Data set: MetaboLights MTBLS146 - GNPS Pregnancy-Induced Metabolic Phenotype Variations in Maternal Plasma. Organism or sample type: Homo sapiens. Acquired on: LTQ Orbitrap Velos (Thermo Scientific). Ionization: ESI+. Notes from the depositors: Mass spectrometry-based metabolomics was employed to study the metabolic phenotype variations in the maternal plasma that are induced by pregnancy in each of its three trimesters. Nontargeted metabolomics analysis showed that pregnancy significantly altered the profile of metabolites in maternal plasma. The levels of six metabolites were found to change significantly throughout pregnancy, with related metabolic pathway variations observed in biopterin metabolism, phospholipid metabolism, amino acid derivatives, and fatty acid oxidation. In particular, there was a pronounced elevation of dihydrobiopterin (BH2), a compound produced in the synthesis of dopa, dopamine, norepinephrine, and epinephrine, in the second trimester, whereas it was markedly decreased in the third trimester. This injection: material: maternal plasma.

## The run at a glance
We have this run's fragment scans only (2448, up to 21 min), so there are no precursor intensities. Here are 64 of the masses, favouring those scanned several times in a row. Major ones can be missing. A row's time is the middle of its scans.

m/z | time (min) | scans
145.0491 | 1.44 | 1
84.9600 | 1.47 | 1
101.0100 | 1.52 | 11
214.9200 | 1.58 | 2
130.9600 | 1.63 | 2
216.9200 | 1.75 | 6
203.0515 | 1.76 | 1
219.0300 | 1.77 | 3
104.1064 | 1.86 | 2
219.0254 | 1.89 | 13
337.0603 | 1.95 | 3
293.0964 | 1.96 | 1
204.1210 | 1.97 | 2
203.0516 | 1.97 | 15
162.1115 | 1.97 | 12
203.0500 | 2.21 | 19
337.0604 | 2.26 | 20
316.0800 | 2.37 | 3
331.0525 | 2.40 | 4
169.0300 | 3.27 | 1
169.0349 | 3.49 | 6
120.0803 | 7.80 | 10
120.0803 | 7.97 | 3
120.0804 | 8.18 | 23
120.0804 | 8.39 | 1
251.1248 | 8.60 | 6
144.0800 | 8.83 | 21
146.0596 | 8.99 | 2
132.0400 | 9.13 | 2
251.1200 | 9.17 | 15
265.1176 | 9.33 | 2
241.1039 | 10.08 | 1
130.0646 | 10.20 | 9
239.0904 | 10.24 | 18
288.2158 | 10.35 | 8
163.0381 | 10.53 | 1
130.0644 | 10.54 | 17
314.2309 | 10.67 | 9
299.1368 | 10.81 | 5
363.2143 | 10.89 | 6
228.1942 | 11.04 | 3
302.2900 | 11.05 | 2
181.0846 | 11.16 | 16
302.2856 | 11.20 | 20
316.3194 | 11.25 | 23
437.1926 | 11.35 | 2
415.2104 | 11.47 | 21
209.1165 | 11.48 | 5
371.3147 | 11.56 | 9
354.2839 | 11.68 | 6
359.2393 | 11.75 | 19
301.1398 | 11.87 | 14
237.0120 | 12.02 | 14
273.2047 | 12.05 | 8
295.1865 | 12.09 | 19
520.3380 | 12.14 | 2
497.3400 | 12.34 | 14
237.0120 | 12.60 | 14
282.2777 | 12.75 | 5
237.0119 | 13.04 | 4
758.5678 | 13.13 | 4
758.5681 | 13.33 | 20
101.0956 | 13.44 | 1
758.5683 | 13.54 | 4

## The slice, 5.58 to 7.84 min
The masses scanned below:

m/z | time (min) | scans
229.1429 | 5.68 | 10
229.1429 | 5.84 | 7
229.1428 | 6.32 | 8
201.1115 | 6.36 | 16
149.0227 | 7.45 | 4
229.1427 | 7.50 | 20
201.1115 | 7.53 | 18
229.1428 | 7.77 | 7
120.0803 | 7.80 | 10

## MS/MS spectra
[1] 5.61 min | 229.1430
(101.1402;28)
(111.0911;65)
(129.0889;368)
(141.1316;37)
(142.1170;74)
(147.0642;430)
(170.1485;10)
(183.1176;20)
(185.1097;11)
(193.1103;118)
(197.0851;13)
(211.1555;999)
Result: Composition C12H21O4+; not identified further. A better scan would help confirm this. Much of the strong signal is not assigned to this ion.

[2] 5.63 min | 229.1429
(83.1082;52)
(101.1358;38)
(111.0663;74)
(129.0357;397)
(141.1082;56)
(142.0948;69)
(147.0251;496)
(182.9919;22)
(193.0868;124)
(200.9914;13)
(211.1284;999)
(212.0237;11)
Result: Ion formula probably C12H21O4+. A better scan would help confirm this. Much of the strong signal is not assigned to this ion.

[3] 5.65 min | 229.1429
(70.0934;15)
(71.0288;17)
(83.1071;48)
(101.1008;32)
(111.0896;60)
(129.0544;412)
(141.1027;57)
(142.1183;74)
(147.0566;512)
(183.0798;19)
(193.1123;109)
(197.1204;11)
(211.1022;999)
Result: Ion formula probably C12H21O4+. A better scan would help confirm this. Much of the strong signal is not assigned to this ion.

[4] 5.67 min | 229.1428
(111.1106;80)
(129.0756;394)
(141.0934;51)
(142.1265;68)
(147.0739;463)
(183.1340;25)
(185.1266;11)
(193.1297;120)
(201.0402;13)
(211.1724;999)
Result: Composition C12H21O4+; not identified further. A better scan would help confirm this. Much of the strong signal is not assigned to this ion.

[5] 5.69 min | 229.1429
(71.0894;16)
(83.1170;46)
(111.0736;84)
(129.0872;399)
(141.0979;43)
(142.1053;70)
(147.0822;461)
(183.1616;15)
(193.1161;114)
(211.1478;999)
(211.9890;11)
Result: Ion formula probably C12H21O4+. A better scan would help confirm this. Much of the strong signal is not assigned to this ion.

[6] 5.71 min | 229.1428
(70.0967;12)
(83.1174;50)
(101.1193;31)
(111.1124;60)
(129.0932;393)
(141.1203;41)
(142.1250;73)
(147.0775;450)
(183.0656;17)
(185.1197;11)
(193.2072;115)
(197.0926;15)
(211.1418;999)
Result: Ion formula probably C12H21O4+. Much of the strong signal is not assigned to this ion.

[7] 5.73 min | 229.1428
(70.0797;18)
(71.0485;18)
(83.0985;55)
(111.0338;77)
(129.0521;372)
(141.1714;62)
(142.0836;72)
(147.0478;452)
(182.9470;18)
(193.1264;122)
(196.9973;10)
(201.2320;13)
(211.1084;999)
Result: Ion formula probably C12H21O4+. A better scan would help confirm this. Much of the strong signal is not assigned to this ion.

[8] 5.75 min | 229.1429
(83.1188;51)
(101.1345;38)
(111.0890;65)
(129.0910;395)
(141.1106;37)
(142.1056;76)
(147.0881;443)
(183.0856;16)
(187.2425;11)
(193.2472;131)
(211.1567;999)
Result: Ion formula probably C12H21O4+. A better scan would help confirm this. Much of the strong signal is not assigned to this ion.

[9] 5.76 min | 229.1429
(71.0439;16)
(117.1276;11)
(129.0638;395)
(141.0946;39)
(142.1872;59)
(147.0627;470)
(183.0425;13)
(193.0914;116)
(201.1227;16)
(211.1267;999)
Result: Ion formula probably C12H21O4+. A better scan would help confirm this. Much of the strong signal is not assigned to this ion.

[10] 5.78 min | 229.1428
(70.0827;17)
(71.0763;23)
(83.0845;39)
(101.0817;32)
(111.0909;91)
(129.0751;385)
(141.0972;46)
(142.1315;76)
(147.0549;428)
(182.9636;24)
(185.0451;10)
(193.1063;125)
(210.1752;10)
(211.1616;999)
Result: Composition C12H21O4+; not identified further. A better scan would help confirm this. Much of the strong signal is not assigned to this ion.

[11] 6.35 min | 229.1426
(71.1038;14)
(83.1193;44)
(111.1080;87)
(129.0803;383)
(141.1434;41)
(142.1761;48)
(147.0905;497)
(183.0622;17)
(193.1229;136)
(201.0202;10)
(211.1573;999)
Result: Ion formula probably C12H21O4+. A better scan would help confirm this. Much of the strong signal is not assigned to this ion.

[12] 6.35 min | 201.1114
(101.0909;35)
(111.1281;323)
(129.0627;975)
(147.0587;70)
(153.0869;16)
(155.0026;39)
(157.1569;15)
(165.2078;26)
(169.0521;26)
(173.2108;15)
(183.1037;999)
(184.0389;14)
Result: Ion formula probably C10H17O4+. A better scan would help confirm this. Much of the strong signal is not assigned to this ion.

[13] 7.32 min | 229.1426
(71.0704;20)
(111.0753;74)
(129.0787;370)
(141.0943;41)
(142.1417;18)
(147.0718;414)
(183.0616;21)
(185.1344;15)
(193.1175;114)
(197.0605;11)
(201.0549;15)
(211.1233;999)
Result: Composition C12H21O4+; not identified further. A better scan would help confirm this. Much of the strong signal is not assigned to this ion.

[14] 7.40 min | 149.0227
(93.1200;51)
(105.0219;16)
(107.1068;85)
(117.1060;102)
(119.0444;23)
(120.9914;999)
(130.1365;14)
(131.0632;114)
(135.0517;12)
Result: Ion formula probably C8H5O3+. A better scan would help confirm this. Estimated probability 0.66.

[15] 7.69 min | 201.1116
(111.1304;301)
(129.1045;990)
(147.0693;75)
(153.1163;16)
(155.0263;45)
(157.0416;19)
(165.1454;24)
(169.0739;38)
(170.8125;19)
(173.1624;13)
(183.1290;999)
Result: Ion formula probably C10H17O4+. A better scan would help confirm this. Much of the strong signal is not assigned to this ion.

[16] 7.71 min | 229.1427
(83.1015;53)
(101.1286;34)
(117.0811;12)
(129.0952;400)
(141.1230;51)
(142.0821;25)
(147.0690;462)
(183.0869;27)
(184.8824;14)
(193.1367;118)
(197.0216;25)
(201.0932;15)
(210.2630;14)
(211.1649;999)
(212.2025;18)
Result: Composition C12H21O4+; not identified further. A better scan would help confirm this. Much of the strong signal is not assigned to this ion.

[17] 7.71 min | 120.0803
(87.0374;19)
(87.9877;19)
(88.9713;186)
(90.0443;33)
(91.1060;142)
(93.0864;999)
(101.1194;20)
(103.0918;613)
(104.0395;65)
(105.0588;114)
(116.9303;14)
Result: Ion formula probably C8H10N+. A better scan would help confirm this. Much of the strong signal is not assigned to this ion.

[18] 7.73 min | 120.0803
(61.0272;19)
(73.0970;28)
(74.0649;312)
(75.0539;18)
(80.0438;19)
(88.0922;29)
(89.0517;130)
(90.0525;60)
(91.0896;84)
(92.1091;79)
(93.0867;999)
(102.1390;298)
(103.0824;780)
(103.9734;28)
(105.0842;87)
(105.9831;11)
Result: Ion formula probably C8H10N+. A better scan would help confirm this. Much of the strong signal is not assigned to this ion.

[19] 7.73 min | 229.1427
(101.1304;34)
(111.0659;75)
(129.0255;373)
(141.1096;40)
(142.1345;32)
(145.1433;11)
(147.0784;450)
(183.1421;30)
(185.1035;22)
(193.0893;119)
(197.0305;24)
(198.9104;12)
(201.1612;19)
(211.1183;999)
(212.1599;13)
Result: Ion formula probably C12H21O4+. A better scan would help confirm this. Much of the strong signal is not assigned to this ion.

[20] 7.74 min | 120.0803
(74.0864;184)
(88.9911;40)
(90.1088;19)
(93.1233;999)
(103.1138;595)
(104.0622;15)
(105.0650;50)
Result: Ion formula probably C8H10N+. A better scan would help confirm this. Much of the strong signal is not assigned to this ion.

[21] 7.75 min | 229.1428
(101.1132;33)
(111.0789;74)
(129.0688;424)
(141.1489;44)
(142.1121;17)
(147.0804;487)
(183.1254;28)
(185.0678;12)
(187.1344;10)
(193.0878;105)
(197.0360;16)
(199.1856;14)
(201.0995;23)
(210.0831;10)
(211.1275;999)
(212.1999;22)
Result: Ion formula probably C12H21O4+. A better scan would help confirm this. Much of the strong signal is not assigned to this ion.

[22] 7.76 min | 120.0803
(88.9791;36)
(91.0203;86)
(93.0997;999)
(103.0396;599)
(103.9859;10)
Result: Ion formula probably C8H10N+. A better scan would help confirm this. Much of the strong signal is not assigned to this ion.

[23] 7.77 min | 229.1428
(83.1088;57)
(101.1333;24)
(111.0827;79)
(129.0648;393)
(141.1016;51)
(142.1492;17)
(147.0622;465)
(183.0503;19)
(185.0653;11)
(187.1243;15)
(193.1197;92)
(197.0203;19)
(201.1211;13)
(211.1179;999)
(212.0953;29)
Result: Composition C12H21O4+; not identified further. A better scan would help confirm this. Much of the strong signal is not assigned to this ion.

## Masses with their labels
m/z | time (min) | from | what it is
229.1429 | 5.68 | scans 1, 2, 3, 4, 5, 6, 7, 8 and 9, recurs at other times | probably C12H21O4+ (the spectrum may be mixed) (perhaps background, or a peak's tail)
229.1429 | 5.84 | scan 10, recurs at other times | probably C12H21O4+ (the spectrum may be mixed) (perhaps background, or a peak's tail)
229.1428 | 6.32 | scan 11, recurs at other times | tentatively C12H21O4+ (the spectrum may be mixed) (perhaps background, or a peak's tail)
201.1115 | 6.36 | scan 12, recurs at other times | tentatively C10H17O4+ (the spectrum may be mixed) (perhaps background, or a peak's tail)
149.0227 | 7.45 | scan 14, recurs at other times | tentatively C8H5O3+ (perhaps background, or a peak's tail)
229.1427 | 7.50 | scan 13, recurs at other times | probably C12H21O4+ (the spectrum may be mixed) (perhaps background, or a peak's tail)
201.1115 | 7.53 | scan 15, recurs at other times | tentatively C10H17O4+ (the spectrum may be mixed) (perhaps background, or a peak's tail)
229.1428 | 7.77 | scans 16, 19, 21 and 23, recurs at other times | probably C12H21O4+ (the spectrum may be mixed) (perhaps background, or a peak's tail)
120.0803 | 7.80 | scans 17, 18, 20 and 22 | tentatively C8H10N+ (the spectrum may be mixed)